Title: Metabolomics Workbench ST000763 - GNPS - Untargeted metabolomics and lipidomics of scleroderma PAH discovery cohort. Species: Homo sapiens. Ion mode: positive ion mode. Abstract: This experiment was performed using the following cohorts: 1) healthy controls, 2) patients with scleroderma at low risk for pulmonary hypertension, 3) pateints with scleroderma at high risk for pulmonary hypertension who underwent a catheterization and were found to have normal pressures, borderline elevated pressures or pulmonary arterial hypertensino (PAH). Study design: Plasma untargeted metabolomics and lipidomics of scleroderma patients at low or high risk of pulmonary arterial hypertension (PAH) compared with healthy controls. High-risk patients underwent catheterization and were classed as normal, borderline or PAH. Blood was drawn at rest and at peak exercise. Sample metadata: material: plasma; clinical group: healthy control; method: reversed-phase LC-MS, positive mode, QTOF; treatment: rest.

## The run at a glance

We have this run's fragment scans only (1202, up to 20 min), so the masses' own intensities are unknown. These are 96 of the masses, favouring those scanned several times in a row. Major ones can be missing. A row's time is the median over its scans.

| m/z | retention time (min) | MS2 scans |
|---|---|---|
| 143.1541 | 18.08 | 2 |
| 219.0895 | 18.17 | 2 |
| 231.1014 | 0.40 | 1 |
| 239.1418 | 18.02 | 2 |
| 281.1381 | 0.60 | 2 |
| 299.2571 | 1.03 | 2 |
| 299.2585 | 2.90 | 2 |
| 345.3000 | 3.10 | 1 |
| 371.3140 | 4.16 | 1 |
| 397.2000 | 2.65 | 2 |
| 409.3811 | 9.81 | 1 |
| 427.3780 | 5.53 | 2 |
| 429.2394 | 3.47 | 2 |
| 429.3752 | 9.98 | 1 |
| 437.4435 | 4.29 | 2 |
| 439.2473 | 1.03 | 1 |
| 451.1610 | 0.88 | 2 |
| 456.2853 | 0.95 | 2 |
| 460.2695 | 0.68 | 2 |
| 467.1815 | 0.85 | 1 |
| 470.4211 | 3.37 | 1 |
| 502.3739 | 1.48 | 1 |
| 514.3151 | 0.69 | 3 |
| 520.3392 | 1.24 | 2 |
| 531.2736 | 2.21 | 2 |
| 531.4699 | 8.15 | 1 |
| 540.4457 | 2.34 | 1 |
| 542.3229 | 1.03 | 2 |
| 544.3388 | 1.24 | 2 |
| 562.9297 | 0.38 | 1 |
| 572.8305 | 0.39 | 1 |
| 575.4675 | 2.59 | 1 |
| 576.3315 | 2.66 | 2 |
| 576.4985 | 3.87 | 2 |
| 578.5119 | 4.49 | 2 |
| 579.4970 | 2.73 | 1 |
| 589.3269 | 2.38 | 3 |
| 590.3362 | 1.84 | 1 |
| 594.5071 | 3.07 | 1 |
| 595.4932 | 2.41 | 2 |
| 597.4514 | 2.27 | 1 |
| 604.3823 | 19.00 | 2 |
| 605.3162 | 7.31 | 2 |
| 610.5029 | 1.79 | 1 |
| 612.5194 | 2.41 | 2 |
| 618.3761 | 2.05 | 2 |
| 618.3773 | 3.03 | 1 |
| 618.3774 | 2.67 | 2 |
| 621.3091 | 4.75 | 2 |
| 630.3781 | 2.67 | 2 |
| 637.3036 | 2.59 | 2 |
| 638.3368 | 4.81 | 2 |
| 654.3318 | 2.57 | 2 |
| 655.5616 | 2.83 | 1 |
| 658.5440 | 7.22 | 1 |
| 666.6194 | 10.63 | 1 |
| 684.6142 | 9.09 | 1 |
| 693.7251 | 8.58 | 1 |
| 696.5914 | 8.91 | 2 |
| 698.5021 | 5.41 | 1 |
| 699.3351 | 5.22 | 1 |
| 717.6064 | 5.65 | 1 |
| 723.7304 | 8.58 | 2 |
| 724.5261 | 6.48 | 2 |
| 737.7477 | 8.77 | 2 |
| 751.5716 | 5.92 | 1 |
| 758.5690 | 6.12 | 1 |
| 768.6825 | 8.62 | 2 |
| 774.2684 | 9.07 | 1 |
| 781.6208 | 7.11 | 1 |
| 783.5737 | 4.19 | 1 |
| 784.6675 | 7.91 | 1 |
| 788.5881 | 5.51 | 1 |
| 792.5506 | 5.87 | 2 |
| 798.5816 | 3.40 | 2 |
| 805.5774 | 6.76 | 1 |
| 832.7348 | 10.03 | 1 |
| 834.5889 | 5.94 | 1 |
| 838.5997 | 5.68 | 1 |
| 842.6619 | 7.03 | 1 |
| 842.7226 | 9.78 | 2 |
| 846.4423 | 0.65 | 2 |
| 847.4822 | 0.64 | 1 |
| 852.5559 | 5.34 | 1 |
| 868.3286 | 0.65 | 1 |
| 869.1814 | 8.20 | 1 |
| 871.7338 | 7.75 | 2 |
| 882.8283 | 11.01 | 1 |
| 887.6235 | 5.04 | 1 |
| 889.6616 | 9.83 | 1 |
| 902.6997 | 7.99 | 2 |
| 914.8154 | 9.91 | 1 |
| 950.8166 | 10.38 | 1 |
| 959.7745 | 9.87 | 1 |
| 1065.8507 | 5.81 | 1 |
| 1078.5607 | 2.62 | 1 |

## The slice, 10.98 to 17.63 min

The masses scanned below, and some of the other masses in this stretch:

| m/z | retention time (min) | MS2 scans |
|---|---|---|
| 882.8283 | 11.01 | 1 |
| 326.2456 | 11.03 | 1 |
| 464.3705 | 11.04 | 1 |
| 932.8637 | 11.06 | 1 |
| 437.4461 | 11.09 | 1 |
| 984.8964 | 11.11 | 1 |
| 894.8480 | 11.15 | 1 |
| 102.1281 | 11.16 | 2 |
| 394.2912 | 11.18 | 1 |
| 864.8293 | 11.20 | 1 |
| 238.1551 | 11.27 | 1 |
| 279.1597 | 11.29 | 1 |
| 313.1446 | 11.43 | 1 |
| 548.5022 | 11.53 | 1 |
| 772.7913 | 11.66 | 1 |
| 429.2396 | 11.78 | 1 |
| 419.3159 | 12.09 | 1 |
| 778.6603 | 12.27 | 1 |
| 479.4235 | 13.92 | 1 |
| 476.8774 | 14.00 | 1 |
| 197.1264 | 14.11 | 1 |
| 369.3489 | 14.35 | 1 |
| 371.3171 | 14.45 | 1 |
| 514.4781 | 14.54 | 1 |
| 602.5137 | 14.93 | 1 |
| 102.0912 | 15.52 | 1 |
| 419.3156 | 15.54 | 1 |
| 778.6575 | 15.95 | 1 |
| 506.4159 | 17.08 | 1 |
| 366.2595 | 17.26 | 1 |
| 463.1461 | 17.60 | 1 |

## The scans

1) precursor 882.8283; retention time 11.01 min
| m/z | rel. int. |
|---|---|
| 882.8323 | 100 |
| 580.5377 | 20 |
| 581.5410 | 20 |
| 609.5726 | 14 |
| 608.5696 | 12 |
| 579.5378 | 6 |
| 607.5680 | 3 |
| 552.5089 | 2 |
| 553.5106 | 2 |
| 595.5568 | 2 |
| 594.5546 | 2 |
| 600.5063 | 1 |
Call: Ion formula probably C55H110NO6+. Estimated probability 0.87. Class: Glycerolipids. The selected precursor is its M+2 isotope peak.

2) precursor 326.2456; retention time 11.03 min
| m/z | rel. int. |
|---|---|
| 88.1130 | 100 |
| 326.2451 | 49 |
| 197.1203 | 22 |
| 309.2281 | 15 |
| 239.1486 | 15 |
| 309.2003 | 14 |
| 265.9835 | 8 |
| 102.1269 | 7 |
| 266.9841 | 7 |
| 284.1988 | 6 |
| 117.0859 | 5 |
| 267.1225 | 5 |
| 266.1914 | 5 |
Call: Fragments with one fitting formula: 102.1269 C6H16N+, 88.1130 C5H14N+. Tentative formulas, best first: C22H32NO+, score 0.29. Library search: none.

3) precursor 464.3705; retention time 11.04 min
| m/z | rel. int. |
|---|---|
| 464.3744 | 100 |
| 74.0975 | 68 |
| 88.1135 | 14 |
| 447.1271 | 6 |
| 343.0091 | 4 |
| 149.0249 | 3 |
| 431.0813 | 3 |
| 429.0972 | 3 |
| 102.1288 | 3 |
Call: Ion formula probably C28H50NO4+. Estimated probability 0.76. Class: Steroids and steroid derivatives.
Annotated peaks: 464.3744: C28H50NO4+ precursor | 102.1288: C6H16N+ | 74.0975: C4H12N+

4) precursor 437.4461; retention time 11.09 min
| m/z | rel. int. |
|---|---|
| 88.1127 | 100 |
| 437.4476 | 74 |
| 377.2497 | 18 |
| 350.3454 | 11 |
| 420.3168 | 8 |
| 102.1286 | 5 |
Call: Fragments with one fitting formula: 88.1127 C5H14N+. Tentative formulas, best first: C28H57N2O+, score 0.31. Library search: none.

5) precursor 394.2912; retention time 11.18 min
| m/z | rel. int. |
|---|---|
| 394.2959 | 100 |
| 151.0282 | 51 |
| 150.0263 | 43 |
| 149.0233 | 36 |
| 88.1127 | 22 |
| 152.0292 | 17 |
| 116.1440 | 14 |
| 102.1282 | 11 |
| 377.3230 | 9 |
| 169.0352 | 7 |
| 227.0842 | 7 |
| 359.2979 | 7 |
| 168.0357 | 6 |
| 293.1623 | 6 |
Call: Fragments with one fitting formula: 116.1440 C7H18N+, 102.1282 C6H16N+, 88.1127 C5H14N+. Formula: undetermined. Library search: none.

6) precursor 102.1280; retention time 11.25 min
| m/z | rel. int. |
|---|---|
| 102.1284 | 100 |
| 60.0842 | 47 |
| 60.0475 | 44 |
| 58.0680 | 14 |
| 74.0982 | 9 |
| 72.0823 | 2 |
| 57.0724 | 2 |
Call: Ion formula probably C6H16N+. Some main peaks are unassigned, so the spectrum may be mixed.

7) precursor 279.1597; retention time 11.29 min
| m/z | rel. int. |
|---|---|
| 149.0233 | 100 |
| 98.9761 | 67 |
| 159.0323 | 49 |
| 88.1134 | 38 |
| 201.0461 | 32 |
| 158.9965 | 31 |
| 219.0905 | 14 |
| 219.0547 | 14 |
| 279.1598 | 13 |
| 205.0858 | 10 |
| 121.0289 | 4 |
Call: Likely calcium adduct ion: CaC10H27N2O4+. Estimated probability 0.73.

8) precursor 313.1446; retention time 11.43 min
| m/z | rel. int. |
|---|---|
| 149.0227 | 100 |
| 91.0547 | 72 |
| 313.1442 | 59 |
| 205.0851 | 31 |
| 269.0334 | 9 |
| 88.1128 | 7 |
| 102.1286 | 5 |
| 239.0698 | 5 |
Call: Likely Benzyl butyl phthalate, CCCCOC(=O)c1ccccc1C(=O)OCc1ccccc1 or a close isomer (C19H20O4, [M+H]+). Estimated probability 0.80. Class: Benzene and substituted derivatives.
Annotated peaks: 313.1442: C19H21O4+ precursor | 239.0698: C15H11O3+ (C4H10O lost) | 205.0851: C12H13O3+ | 149.0227: C8H5O3+ | 91.0547: C7H7+
Structure candidates for C19H20O4 [M+H]+, most likely first: Benzyl butyl phthalate, CCCCOC(=O)c1ccccc1C(=O)OCc1ccccc1 0.44 | not listed 0.56

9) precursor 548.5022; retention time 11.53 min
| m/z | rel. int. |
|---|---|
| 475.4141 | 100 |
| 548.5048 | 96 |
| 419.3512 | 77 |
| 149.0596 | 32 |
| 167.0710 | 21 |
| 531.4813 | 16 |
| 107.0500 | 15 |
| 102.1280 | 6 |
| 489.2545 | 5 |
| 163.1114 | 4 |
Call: Likely Irganox 1076, CCCCCCCCCCCCCCCCCCOC(=O)CCc1cc(C(C)(C)C)c(O)c(C(C)(C)C)c1 or a close isomer (C35H62O3, [M+NH4]+). Estimated probability 0.87. Class: Fatty Acyls.
Annotated peaks: 548.5048: C35H66NO3+ precursor | 475.4141: C31H55O3+ (C4H11N lost) | 419.3512: C27H47O3+ | 167.0710: C9H11O3+ | 163.1114: C11H15O+ | 149.0596: C9H9O2+ | 107.0500: C7H7O+
Structure candidates for C35H62O3 [M+NH4]+, most likely first: Irganox 1076, CCCCCCCCCCCCCCCCCCOC(=O)CCc1cc(C(C)(C)C)c(O)c(C(C)(C)C)c1 0.45 | octadecyl 3-(2,3-ditert-butyl-4-hydroxyphenyl)propanoate, CCCCCCCCCCCCCCCCCCOC(=O)CCc1ccc(O)c(C(C)(C)C)c1C(C)(C)C 0.03 | not listed 0.52

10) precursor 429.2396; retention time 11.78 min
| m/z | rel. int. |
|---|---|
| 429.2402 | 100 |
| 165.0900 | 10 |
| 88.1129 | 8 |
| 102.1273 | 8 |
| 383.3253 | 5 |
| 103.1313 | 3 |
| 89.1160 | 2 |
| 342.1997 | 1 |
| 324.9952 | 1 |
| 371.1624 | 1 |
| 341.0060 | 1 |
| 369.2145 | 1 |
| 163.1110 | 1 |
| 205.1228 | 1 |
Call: Fragments with one fitting formula: 102.1273 C6H16N+, 88.1129 C5H14N+. Tentative formulas, best first: C24H33N2O5+, score 0.09. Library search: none.

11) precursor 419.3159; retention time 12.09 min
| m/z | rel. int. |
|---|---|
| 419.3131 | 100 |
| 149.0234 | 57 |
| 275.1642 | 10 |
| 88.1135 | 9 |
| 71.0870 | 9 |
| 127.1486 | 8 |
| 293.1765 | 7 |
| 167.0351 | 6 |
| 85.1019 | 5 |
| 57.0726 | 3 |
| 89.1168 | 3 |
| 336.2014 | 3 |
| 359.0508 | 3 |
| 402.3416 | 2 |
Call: C26H43O4+; most likely C26H42O4 as [M+H]+. No structure assigned. A better scan would help confirm this. Estimated probability 0.75.
Annotated peaks: 419.3131: C26H43O4+ precursor | 293.1765: C17H25O4+ | 275.1642: C17H23O3+ | 167.0351: C8H7O4+ | 149.0234: C8H5O3+ | 127.1486: C9H19+ | 85.1019: C6H13+
Structure candidates for C26H42O4 [M+H]+, most likely first: Diisononyl phthalate, CC(C)CCCCCCOC(=O)c1ccccc1C(=O)OCCCCCCC(C)C 0.23 | bis(4,6-dimethylheptyl) benzene-1,2-dicarboxylate, CC(C)CC(C)CCCOC(=O)c1ccccc1C(=O)OCCCC(C)CC(C)C 0.10 | bis(4,5-dimethylheptyl) benzene-1,2-dicarboxylate, CCC(C)C(C)CCCOC(=O)c1ccccc1C(=O)OCCCC(C)C(C)CC 0.04 | CCCCC(C)CCCOC(=O)c1ccccc1C(=O)OCCCCCCC(C)C 0.03 | bis(4,5,5-trimethylhexyl) benzene-1,2-dicarboxylate, CC(CCCOC(=O)c1ccccc1C(=O)OCCCC(C)C(C)(C)C)C(C)(C)C 0.03 | not listed 0.57

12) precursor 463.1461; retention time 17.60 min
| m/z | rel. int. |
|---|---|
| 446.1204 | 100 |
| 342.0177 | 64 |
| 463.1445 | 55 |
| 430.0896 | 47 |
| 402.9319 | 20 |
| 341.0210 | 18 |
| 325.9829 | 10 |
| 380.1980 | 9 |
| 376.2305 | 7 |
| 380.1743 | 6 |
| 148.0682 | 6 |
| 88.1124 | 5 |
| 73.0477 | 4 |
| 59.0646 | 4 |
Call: Neutral losses: NH3 to 446.1204. Fragments with one fitting formula: 88.1124 C5H14N+. Formula: undetermined. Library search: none.

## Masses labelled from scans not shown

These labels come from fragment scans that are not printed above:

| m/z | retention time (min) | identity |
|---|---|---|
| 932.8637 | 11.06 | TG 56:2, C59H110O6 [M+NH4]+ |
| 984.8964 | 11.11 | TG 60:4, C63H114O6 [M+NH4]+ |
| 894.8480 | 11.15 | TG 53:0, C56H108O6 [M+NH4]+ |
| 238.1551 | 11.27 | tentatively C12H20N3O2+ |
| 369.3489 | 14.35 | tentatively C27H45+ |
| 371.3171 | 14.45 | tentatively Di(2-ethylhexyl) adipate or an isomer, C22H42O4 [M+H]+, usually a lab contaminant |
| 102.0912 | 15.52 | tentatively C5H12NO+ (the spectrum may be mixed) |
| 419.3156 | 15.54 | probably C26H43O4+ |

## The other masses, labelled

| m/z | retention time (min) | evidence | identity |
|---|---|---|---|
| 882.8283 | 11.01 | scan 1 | perhaps an isotope peak of C55H110NO6+ |
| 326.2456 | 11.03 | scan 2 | unlabelled |
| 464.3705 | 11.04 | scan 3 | tentatively C28H50NO4+ |
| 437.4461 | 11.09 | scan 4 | unlabelled |
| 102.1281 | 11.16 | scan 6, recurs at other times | tentatively C6H16N+ (the spectrum may be mixed) (perhaps background, or a peak's tail) |
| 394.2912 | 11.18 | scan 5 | unlabelled |
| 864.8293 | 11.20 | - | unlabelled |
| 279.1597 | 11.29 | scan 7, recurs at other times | probably a calcium adduct ion (perhaps background, or a peak's tail) |
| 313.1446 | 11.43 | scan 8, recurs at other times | likely Benzyl butyl phthalate or an isomer, C19H20O4 [M+H]+, usually a lab contaminant (perhaps background, or a peak's tail) |
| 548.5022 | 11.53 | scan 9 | likely Irganox 1076 or an isomer, C35H62O3 [M+NH4]+, usually a lab contaminant |
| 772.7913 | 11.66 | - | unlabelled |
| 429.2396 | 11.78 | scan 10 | unlabelled |
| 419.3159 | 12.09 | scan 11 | probably C26H42O4 [M+H]+ |
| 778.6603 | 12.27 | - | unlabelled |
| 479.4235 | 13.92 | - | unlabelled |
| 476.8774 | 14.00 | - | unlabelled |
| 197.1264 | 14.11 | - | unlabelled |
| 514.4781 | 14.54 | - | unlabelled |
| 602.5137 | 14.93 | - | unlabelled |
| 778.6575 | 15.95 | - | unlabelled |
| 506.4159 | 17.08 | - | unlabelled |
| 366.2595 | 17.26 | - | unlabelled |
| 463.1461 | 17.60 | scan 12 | unlabelled |